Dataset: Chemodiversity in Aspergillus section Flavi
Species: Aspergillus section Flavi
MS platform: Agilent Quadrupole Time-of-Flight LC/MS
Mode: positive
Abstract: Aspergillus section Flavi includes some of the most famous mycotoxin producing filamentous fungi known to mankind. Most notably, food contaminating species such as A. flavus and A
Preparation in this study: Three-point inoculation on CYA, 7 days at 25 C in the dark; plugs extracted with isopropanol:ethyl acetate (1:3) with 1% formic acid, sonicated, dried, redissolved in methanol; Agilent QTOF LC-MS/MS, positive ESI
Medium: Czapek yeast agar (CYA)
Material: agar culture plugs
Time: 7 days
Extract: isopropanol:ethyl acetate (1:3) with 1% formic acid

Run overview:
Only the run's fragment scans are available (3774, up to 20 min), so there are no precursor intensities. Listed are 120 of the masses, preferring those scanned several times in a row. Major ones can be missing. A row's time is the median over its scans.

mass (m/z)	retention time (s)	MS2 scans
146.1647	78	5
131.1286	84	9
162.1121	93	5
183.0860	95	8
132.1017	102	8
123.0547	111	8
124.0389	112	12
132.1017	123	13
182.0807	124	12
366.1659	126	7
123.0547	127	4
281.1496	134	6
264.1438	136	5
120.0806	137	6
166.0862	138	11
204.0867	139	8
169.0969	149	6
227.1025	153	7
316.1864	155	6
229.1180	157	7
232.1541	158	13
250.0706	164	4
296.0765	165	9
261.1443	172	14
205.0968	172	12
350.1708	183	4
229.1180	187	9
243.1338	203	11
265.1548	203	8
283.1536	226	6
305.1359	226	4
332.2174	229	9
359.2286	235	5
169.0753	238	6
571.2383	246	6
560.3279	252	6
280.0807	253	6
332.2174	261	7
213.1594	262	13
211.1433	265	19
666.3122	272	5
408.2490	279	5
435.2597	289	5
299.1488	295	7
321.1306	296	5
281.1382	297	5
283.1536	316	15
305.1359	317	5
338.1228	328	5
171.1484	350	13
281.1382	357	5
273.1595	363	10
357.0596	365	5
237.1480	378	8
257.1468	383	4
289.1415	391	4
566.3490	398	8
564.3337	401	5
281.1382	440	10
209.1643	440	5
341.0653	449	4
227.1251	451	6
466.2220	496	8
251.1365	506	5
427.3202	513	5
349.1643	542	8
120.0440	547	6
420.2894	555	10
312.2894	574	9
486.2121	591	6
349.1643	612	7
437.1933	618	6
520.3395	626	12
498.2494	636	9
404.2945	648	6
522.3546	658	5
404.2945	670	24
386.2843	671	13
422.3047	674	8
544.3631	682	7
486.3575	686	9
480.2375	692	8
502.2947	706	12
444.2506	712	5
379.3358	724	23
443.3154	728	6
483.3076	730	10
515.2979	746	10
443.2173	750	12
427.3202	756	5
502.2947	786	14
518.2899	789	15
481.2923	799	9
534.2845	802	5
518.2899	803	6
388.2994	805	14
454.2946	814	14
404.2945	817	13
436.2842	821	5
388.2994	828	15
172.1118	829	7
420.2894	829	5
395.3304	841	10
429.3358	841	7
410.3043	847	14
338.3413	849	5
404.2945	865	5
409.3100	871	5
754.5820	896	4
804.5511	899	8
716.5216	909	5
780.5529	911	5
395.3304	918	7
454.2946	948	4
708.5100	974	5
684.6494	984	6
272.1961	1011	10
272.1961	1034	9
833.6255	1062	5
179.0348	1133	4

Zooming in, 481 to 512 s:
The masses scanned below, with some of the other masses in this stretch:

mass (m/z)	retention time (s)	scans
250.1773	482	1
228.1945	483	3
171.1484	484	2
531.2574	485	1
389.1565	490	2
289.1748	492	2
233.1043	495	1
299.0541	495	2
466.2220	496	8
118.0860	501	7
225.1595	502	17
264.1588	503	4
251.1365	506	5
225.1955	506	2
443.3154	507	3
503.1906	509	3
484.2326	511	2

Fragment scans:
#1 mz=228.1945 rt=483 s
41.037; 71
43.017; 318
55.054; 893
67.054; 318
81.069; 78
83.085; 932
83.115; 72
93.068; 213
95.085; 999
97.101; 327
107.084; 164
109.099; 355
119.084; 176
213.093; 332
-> Composition C13H26NO2+; not identified further.
Peak formulas, by exact mass:
- 43.017: C2H3O+
- 55.054: C4H7+
- 67.054: C5H7+
- 83.085: C6H11+
- 95.085: C7H11+
- 97.101: C7H13+
- 107.084: C8H11+

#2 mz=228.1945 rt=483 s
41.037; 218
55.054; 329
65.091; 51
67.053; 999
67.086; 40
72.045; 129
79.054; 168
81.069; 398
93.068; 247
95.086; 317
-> Composition C13H26NO2+; not identified further. This scan alone may not settle the call.

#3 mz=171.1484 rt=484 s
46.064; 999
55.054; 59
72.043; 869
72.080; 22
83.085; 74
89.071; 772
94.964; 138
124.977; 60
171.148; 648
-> Likely 3-Cyclohexyl-1,1-dimethylurea, CN(C)C(=O)NC1CCCCC1 (C9H18N2O, [M+H]+). Likely class: Organic carbonic acids and derivatives.
Candidates for C9H18N2O [M+H]+, with the chance of each:
- 74% 3-Cyclohexyl-1,1-dimethylurea, CN(C)C(=O)NC1CCCCC1
- 26% other
Peak formulas, by exact mass:
- 46.064: C2H8N+
- 55.054: C4H7+
- 72.043: C3H6NO+ loss of C6H13N
- 83.085: C6H11+ loss of C3H8N2O
- 89.071: C3H9N2O+ loss of C6H10
- 171.148: C9H19N2O+ precursor

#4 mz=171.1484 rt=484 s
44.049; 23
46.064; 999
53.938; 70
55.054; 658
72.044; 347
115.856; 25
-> Ion C9H19N2O+, likely [M+H]+ of C9H18N2O; structure open. Likely class: Organic carbonic acids and derivatives.
Candidates for C9H18N2O [M+H]+, with the chance of each:
- 28% 3-Cyclohexyl-1,1-dimethylurea, CN(C)C(=O)NC1CCCCC1
- 72% other
Peak formulas, by exact mass:
- 55.054: C4H7+
- 72.044: C3H6NO+ loss of C6H13N

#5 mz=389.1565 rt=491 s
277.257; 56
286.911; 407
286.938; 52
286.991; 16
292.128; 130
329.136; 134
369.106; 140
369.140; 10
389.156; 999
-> Best ion formula, uncertain: C19H26NaO7+.

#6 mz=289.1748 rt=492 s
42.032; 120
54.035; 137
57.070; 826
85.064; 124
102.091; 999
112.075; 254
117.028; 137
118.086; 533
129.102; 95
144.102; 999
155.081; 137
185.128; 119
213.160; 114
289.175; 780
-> Best ion formula, uncertain: C13H25N2O5+.
Peak formulas, by exact mass:
- 54.035: C3H4N+
- 57.070: C4H9+
- 85.064: C5H9O+
- 102.091: C5H12NO+
- 112.075: C6H10NO+
- 117.028: C3H5N2O3+
- 118.086: C5H12NO2+
- 129.102: C6H13N2O+
- 144.102: C7H14NO2+
- 155.081: C7H11N2O2+
- 185.128: C9H17N2O2+
- 213.160: C11H21N2O2+ loss of C2H4O3
- 289.175: C13H25N2O5+ precursor

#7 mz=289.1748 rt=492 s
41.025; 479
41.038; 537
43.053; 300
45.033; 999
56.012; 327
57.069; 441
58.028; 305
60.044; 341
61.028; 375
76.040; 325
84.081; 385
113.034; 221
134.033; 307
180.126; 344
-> Low-mass fragments fit 113.034 C4H5N2O2+, 84.081 C5H10N+, 76.040 C2H6NO2+, 61.028 C2H5O2+, 60.044 C2H6NO+, 57.069 C4H9+, 45.033 C2H5O+, 41.038 C3H5+. Commonly read as 84.081 (lysine or pipecolate immonium), though other structures fit. Tentative formulas, best first: C13H25N2O5+, score 0.18.

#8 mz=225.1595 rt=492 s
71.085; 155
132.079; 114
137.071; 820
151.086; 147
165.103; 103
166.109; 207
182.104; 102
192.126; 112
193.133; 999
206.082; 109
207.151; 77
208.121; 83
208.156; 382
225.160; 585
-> Composition C12H21N2O2+; not identified further. Likely class: Diazines.
Peak formulas, by exact mass:
- 71.085: C5H11+
- 137.071: C7H9N2O+ loss of C5H12O
- 151.086: C8H11N2O+ loss of C4H10O
- 182.104: C9H14N2O2+•
- 192.126: C11H16N2O+•
- 193.133: C11H17N2O+ loss of CH4O
- 208.156: C12H20N2O+•
- 225.160: C12H21N2O2+ precursor

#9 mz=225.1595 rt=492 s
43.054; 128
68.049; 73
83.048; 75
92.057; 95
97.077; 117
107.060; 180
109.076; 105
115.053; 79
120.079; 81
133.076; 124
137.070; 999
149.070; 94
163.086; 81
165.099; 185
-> Best ion formula, uncertain: C12H21N2O2+.
Peak formulas, by exact mass:
- 43.054: C3H7+
- 68.049: C4H6N+
- 83.048: C5H7O+
- 107.060: C6H7N2+
- 109.076: C6H9N2+
- 115.053: C9H7+
- 137.070: C7H9N2O+ loss of C5H12O
- 163.086: C9H11N2O+

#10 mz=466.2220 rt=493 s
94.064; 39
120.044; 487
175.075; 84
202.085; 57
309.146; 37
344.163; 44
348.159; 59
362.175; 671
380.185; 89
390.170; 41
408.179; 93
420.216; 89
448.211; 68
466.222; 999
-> Composition C27H32NO6+; not identified further.
Candidates for C27H33NO7 [M+H-H2O]+, with the chance of each:
- 13% CC1(C)OC23CCC4(C)C(O)(CCC(CC(=O)c5ccccc5N)C4(C)C(=O)O)C2=CC(=O)C1O3
- 87% other
Peak formulas, by exact mass:
- 94.064: C6H8N+
- 120.044: C7H6NO+
- 175.075: C11H11O2+
- 202.085: C12H12NO2+
- 344.163: C23H22NO2+
- 348.159: C22H22NO3+
- 362.175: C23H24NO3+
- 380.185: C23H26NO4+ loss of C4H6O2
- 390.170: C24H24NO4+ loss of C3H8O2
- 408.179: C24H26NO5+ loss of C3H6O
- 420.216: C26H30NO4+ loss of CH2O2
- 448.211: C27H30NO5+ loss of H2O
- 466.222: C27H32NO6+ precursor

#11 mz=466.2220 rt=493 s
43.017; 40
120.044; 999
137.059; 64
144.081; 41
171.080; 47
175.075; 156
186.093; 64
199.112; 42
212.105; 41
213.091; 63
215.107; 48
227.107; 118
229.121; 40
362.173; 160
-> Composition C27H32NO6+; not identified further.
Peak formulas, by exact mass:
- 43.017: C2H3O+
- 120.044: C7H6NO+
- 137.059: C8H9O2+
- 144.081: C10H10N+
- 171.080: C12H11O+
- 175.075: C11H11O2+
- 199.112: C14H15O+
- 213.091: C14H13O2+
- 215.107: C14H15O2+
- 227.107: C15H15O2+
- 362.173: C23H24NO3+

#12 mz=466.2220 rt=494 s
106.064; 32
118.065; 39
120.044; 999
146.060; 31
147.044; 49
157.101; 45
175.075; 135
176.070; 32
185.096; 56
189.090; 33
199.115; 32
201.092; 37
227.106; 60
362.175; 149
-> Composition C27H32NO6+; not identified further.
Peak formulas, by exact mass:
- 120.044: C7H6NO+
- 147.044: C9H7O2+
- 157.101: C12H13+
- 175.075: C11H11O2+
- 185.096: C13H13O+
- 227.106: C15H15O2+
- 362.175: C23H24NO3+

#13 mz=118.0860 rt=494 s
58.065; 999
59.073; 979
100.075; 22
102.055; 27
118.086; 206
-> Composition C5H12NO2+; not identified further. Likely class: Carboxylic acids and derivatives.
Peak formulas, by exact mass:
- 58.065: C3H8N+ loss of C2H4O2
- 118.086: C5H12NO2+ precursor

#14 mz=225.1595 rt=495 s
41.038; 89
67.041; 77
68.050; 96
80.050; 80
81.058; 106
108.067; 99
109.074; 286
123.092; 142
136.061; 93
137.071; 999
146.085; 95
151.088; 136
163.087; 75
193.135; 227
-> Tentatively Aspergillic acid, CCC(C)c1cnc(CC(C)C)c(=O)n1O (C12H20N2O2, [M+H]+). Likely class: Diazines. This scan alone may not settle the call.
Candidates for C12H20N2O2 [M+H]+, with the chance of each:
- 61% Aspergillic acid, CCC(C)c1cnc(CC(C)C)c(=O)n1O
- 10% Neoaspergillic acid, CC(C)Cc1ncc(CC(C)C)[n+]([O-])c1O
- 29% other
Peak formulas, by exact mass:
- 41.038: C3H5+
- 68.050: C4H6N+
- 80.050: C5H6N+
- 123.092: C7H11N2+
- 137.071: C7H9N2O+ loss of C5H12O

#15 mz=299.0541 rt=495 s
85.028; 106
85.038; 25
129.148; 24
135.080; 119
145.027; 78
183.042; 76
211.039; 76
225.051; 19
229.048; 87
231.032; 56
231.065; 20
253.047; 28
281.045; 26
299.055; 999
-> Composition C16H11O6+; not identified further.
Candidates for C16H10O6 [M+H]+, with the chance of each:
- 19% (5,8-dihydroxy-9,10-dioxoanthracen-1-yl) acetate, CC(=O)Oc1cccc2c1C(=O)c1c(O)ccc(O)c1C2=O
- 4% 8-acetyl-9-hydroxy-[1,3]benzodioxolo[6,7-c]chromen-6-one, CC(=O)c1c(O)ccc2c1oc(=O)c1ccc3c(c12)OCO3
- 3% 7-acetyl-1,3,6-trihydroxyanthracene-9,10-dione, CC(=O)c1cc2c(cc1O)C(=O)c1cc(O)cc(O)c1C2=O
- 74% other
Peak formulas, by exact mass:
- 85.028: C4H5O2+
- 145.027: C9H5O2+
- 211.039: C13H7O3+ loss of C3H4O3
- 229.048: C13H9O4+ loss of C3H2O2
- 281.045: C16H9O5+ loss of H2O
- 299.055: C16H11O6+ precursor

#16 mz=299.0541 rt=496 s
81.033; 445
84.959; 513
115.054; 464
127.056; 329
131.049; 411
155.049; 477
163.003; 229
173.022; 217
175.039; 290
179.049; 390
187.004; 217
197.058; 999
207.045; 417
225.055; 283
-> Best ion formula, uncertain: C16H11O6+.
Peak formulas, by exact mass:
- 81.033: C5H5O+
- 115.054: C9H7+
- 131.049: C9H7O+
- 155.049: C11H7O+
- 175.039: C10H7O3+
- 179.049: C13H7O+
- 225.055: C14H9O3+ loss of C2H2O3

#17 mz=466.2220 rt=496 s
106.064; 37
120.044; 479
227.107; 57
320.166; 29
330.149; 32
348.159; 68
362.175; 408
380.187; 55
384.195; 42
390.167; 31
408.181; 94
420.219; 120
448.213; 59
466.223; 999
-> Best ion formula, uncertain: C27H32NO6+.
Peak formulas, by exact mass:
- 106.064: C7H8N+
- 120.044: C7H6NO+
- 227.107: C15H15O2+
- 330.149: C22H20NO2+
- 348.159: C22H22NO3+
- 362.175: C23H24NO3+
- 380.187: C23H26NO4+ loss of C4H6O2
- 384.195: C26H26NO2+
- 390.167: C24H24NO4+ loss of C3H8O2
- 408.181: C24H26NO5+ loss of C3H6O
- 448.213: C27H30NO5+ loss of H2O
- 466.223: C27H32NO6+ precursor

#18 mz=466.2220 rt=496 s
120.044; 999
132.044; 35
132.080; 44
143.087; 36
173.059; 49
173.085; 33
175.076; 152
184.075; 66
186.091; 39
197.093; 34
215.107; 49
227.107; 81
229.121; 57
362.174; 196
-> Best ion formula, uncertain: C27H32NO6+.
Peak formulas, by exact mass:
- 120.044: C7H6NO+
- 132.080: C9H10N+
- 173.059: C11H9O2+
- 175.076: C11H11O2+
- 184.075: C12H10NO+
- 215.107: C14H15O2+
- 227.107: C15H15O2+
- 229.121: C15H17O2+
- 362.174: C23H24NO3+

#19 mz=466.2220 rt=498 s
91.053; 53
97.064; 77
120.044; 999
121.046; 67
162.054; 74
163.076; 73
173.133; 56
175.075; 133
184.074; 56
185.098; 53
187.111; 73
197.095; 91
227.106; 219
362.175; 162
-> Best ion formula, uncertain: C27H32NO6+.
Peak formulas, by exact mass:
- 97.064: C6H9O+
- 120.044: C7H6NO+
- 162.054: C9H8NO2+
- 173.133: C13H17+
- 175.075: C11H11O2+
- 187.111: C13H15O+
- 197.095: C14H13O+
- 227.106: C15H15O2+
- 362.175: C23H24NO3+

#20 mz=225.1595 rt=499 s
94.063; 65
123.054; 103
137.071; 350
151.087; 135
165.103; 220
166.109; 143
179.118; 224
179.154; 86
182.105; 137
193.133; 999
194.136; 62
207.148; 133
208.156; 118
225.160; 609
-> Composition C12H21N2O2+; not identified further. Likely class: Diazines.
Peak formulas, by exact mass:
- 137.071: C7H9N2O+ loss of C5H12O
- 151.087: C8H11N2O+ loss of C4H10O
- 166.109: C9H14N2O+•
- 179.118: C10H15N2O+ loss of C2H6O
- 179.154: C11H19N2+ loss of CH2O2
- 182.105: C9H14N2O2+•
- 193.133: C11H17N2O+ loss of CH4O
- 207.148: C12H19N2O+ loss of H2O
- 208.156: C12H20N2O+•
- 225.160: C12H21N2O2+ precursor

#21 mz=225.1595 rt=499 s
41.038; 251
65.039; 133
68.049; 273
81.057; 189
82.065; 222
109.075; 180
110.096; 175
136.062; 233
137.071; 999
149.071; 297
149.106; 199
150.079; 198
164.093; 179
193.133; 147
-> Ion C12H21N2O2+, likely [M+H]+ of C12H20N2O2; structure open.
Candidates for C12H20N2O2 [M+H]+, with the chance of each:
- 50% Aspergillic acid, CCC(C)c1cnc(CC(C)C)c(=O)n1O
- 9% 3,6-di(butan-2-yl)-1-hydroxypyrazin-2-one, CCC(C)c1ncc(C(C)CC)n(O)c1=O
- 41% other
Peak formulas, by exact mass:
- 41.038: C3H5+
- 65.039: C5H5+
- 68.049: C4H6N+
- 82.065: C5H8N+
- 109.075: C6H9N2+
- 110.096: C7H12N+
- 136.062: C7H8N2O+•
- 137.071: C7H9N2O+ loss of C5H12O
- 150.079: C8H10N2O+•
- 164.093: C9H12N2O+•
- 193.133: C11H17N2O+ loss of CH4O

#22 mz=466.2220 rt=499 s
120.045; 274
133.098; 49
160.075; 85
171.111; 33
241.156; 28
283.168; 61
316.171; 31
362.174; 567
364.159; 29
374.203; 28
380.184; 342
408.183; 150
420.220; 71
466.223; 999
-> Best ion formula, uncertain: C27H32NO6+.
Peak formulas, by exact mass:
- 120.045: C7H6NO+
- 160.075: C10H10NO+
- 283.168: C19H23O2+
- 362.174: C23H24NO3+
- 380.184: C23H26NO4+ loss of C4H6O2
- 466.223: C27H32NO6+ precursor

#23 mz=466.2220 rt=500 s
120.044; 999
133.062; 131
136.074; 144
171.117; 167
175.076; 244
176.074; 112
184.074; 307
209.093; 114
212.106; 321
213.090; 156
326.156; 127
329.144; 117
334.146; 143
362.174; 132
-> Low-mass fragments fit 171.117 C13H15+.

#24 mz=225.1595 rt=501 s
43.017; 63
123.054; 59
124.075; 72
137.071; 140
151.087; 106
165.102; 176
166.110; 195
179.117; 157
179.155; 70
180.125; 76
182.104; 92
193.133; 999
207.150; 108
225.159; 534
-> Composition C12H21N2O2+; not identified further. Likely class: Diazines.
Peak formulas, by exact mass:
- 43.017: C2H3O+
- 124.075: C7H10NO+
- 137.071: C7H9N2O+ loss of C5H12O
- 151.087: C8H11N2O+ loss of C4H10O
- 165.102: C9H13N2O+ loss of C3H8O
- 166.110: C9H14N2O+•
- 179.117: C10H15N2O+ loss of C2H6O
- 193.133: C11H17N2O+ loss of CH4O
- 207.150: C12H19N2O+ loss of H2O
- 225.159: C12H21N2O2+ precursor

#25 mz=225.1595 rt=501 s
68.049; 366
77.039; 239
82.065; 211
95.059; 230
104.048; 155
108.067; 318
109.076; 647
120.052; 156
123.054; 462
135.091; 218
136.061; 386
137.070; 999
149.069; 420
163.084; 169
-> Ion C12H21N2O2+, likely [M+H]+ of C12H20N2O2; structure open.
Candidates for C12H20N2O2 [M+H]+, with the chance of each:
- 50% Aspergillic acid, CCC(C)c1cnc(CC(C)C)c(=O)n1O
- 9% 3,6-di(butan-2-yl)-1-hydroxypyrazin-2-one, CCC(C)c1ncc(C(C)CC)n(O)c1=O
- 41% other
Peak formulas, by exact mass:
- 68.049: C4H6N+
- 77.039: C6H5+
- 82.065: C5H8N+
- 95.059: C5H7N2+
- 109.076: C6H9N2+
- 123.054: C6H7N2O+
- 135.091: C8H11N2+ loss of C4H10O2
- 137.070: C7H9N2O+ loss of C5H12O

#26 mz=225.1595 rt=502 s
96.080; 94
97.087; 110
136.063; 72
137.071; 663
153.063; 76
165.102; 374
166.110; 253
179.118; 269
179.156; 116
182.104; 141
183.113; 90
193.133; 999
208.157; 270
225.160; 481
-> Composition C12H21N2O2+; not identified further. Likely class: Diazines.
Peak formulas, by exact mass:
- 96.080: C6H10N+
- 137.071: C7H9N2O+ loss of C5H12O
- 165.102: C9H13N2O+ loss of C3H8O
- 166.110: C9H14N2O+•
- 179.118: C10H15N2O+ loss of C2H6O
- 182.104: C9H14N2O2+•
- 183.113: C9H15N2O2+ loss of C3H6
- 193.133: C11H17N2O+ loss of CH4O
- 208.157: C12H20N2O+•
- 225.160: C12H21N2O2+ precursor

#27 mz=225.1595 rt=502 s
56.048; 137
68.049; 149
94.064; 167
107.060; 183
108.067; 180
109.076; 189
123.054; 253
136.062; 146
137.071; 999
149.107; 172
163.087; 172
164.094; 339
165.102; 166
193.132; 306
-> Ion C12H21N2O2+, likely [M+H]+ of C12H20N2O2; structure open.
Candidates for C12H20N2O2 [M+H]+, with the chance of each:
- 50% Aspergillic acid, CCC(C)c1cnc(CC(C)C)c(=O)n1O
- 9% 3,6-di(butan-2-yl)-1-hydroxypyrazin-2-one, CCC(C)c1ncc(C(C)CC)n(O)c1=O
- 41% other
Peak formulas, by exact mass:
- 68.049: C4H6N+
- 107.060: C6H7N2+
- 108.067: C6H8N2+•
- 109.076: C6H9N2+
- 123.054: C6H7N2O+
- 136.062: C7H8N2O+•
- 137.071: C7H9N2O+ loss of C5H12O
- 149.107: C9H13N2+ loss of C3H8O2
- 163.087: C9H11N2O+
- 164.094: C9H12N2O+•
- 165.102: C9H13N2O+ loss of C3H8O
- 193.132: C11H17N2O+ loss of CH4O

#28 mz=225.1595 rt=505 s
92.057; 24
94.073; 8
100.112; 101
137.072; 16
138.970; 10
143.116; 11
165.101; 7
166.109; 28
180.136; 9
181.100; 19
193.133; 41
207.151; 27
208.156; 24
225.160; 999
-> Best ion formula, uncertain: C12H21N2O2+.
Candidates for C12H20N2O2 [M+H]+, with the chance of each:
- 11% N-[6-(prop-2-enoylamino)hexyl]prop-2-enamide, C=CC(=O)NCCCCCCNC(=O)C=C
- 89% other
Peak formulas, by exact mass:
- 100.112: C6H14N+
- 165.101: C9H13N2O+ loss of C3H8O
- 166.109: C9H14N2O+•
- 193.133: C11H17N2O+ loss of CH4O
- 208.156: C12H20N2O+•
- 225.160: C12H21N2O2+ precursor

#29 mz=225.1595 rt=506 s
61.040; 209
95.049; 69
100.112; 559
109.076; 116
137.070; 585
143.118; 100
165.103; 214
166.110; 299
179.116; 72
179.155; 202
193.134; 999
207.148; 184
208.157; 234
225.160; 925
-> Composition C12H21N2O2+; not identified further. Likely class: Diazines.
Peak formulas, by exact mass:
- 95.049: C6H7O+
- 100.112: C6H14N+
- 109.076: C6H9N2+
- 137.070: C7H9N2O+ loss of C5H12O
- 143.118: C7H15N2O+ loss of C5H6O
- 166.110: C9H14N2O+•
- 193.134: C11H17N2O+ loss of CH4O
- 207.148: C12H19N2O+ loss of H2O
- 208.157: C12H20N2O+•
- 225.160: C12H21N2O2+ precursor

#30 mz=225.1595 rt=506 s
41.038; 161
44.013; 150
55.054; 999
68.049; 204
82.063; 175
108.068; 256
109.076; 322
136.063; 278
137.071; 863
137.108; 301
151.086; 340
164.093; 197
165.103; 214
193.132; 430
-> Best ion formula, uncertain: C12H21N2O2+.
Candidates for C12H20N2O2 [M+H]+, with the chance of each:
- 33% Aspergillic acid, CCC(C)c1cnc(CC(C)C)c(=O)n1O
- 10% Deoxyneo-beta-hydroxyaspergillic acid, CC(C)Cc1ncc(CC(C)(C)O)[nH]c1=O
- 57% other
Peak formulas, by exact mass:
- 41.038: C3H5+
- 44.013: CH2NO+
- 55.054: C4H7+
- 68.049: C4H6N+
- 108.068: C6H8N2+•
- 109.076: C6H9N2+
- 136.063: C7H8N2O+•
- 137.071: C7H9N2O+ loss of C5H12O
- 137.108: C8H13N2+ loss of C4H8O2
- 151.086: C8H11N2O+ loss of C4H10O

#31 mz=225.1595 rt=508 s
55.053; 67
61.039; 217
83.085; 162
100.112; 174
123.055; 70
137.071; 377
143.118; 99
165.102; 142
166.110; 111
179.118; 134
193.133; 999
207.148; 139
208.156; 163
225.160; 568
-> Composition C12H21N2O2+; not identified further. Likely class: Diazines.
Peak formulas, by exact mass:
- 55.053: C4H7+
- 83.085: C6H11+
- 100.112: C6H14N+
- 123.055: C6H7N2O+
- 137.071: C7H9N2O+ loss of C5H12O
- 143.118: C7H15N2O+ loss of C5H6O
- 165.102: C9H13N2O+ loss of C3H8O
- 166.110: C9H14N2O+•
- 179.118: C10H15N2O+ loss of C2H6O
- 193.133: C11H17N2O+ loss of CH4O
- 207.148: C12H19N2O+ loss of H2O
- 208.156: C12H20N2O+•
- 225.160: C12H21N2O2+ precursor

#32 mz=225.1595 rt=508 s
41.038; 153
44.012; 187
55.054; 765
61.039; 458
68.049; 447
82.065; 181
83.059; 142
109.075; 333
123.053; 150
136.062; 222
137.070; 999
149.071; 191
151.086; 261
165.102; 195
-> Ion C12H21N2O2+, likely [M+H]+ of C12H20N2O2; structure open.
Candidates for C12H20N2O2 [M+H]+, with the chance of each:
- 50% Aspergillic acid, CCC(C)c1cnc(CC(C)C)c(=O)n1O
- 9% 3,6-di(butan-2-yl)-1-hydroxypyrazin-2-one, CCC(C)c1ncc(C(C)CC)n(O)c1=O
- 41% other
Peak formulas, by exact mass:
- 41.038: C3H5+
- 44.012: CH2NO+
- 55.054: C4H7+
- 68.049: C4H6N+
- 82.065: C5H8N+
- 136.062: C7H8N2O+•
- 137.070: C7H9N2O+ loss of C5H12O
- 151.086: C8H11N2O+ loss of C4H10O
- 165.102: C9H13N2O+ loss of C3H8O

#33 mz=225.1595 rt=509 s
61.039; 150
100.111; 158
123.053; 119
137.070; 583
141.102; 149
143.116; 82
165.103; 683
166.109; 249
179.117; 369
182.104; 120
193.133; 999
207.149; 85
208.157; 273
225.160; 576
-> Composition C12H21N2O2+; not identified further. Likely class: Diazines.
Peak formulas, by exact mass:
- 100.111: C6H14N+
- 137.070: C7H9N2O+ loss of C5H12O
- 141.102: C7H13N2O+ loss of C5H8O
- 165.103: C9H13N2O+ loss of C3H8O
- 166.109: C9H14N2O+•
- 179.117: C10H15N2O+ loss of C2H6O
- 193.133: C11H17N2O+ loss of CH4O
- 207.149: C12H19N2O+ loss of H2O
- 208.157: C12H20N2O+•
- 225.160: C12H21N2O2+ precursor

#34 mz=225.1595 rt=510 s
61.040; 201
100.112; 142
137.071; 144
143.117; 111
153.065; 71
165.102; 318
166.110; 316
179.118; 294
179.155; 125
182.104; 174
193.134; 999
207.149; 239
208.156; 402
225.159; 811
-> Composition C12H21N2O2+; not identified further. Likely class: Diazines.
Peak formulas, by exact mass:
- 100.112: C6H14N+
- 137.071: C7H9N2O+ loss of C5H12O
- 143.117: C7H15N2O+ loss of C5H6O
- 153.065: C7H9N2O2+ loss of C5H12
- 165.102: C9H13N2O+ loss of C3H8O
- 166.110: C9H14N2O+•
- 179.118: C10H15N2O+ loss of C2H6O
- 179.155: C11H19N2+ loss of CH2O2
- 182.104: C9H14N2O2+•
- 193.134: C11H17N2O+ loss of CH4O
- 207.149: C12H19N2O+ loss of H2O
- 208.156: C12H20N2O+•
- 225.159: C12H21N2O2+ precursor

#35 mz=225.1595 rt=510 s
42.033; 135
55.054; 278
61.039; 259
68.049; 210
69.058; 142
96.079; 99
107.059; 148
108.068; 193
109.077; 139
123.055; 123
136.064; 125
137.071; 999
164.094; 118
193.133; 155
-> Ion C12H21N2O2+, likely [M+H]+ of C12H20N2O2; structure open.
Candidates for C12H20N2O2 [M+H]+, with the chance of each:
- 50% Aspergillic acid, CCC(C)c1cnc(CC(C)C)c(=O)n1O
- 9% 3,6-di(butan-2-yl)-1-hydroxypyrazin-2-one, CCC(C)c1ncc(C(C)CC)n(O)c1=O
- 41% other
Peak formulas, by exact mass:
- 42.033: C2H4N+
- 55.054: C4H7+
- 68.049: C4H6N+
- 108.068: C6H8N2+•
- 109.077: C6H9N2+
- 123.055: C6H7N2O+
- 136.064: C7H8N2O+•
- 137.071: C7H9N2O+ loss of C5H12O
- 164.094: C9H12N2O+•
- 193.133: C11H17N2O+ loss of CH4O

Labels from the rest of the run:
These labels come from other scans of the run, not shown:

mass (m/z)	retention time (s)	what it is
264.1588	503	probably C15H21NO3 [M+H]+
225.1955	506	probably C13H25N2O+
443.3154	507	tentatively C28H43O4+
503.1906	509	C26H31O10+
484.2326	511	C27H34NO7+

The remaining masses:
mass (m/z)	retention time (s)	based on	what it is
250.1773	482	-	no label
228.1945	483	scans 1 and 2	C13H26NO2+
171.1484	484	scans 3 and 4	likely 3-Cyclohexyl-1,1-dimethylurea, C9H18N2O [M+H]+
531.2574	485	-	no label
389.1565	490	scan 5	tentatively C19H26NaO7+
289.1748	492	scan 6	tentatively C13H25N2O5+
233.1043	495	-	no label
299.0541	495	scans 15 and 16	C16H11O6+
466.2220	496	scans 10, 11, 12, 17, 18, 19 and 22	C27H32NO6+
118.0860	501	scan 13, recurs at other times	C5H12NO2+ (perhaps background, or a peak's tail)
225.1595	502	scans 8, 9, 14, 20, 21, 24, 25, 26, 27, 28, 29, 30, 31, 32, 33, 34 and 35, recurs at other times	tentatively Aspergillic acid, C12H20N2O2 [M+H]+ (perhaps background, or a peak's tail)
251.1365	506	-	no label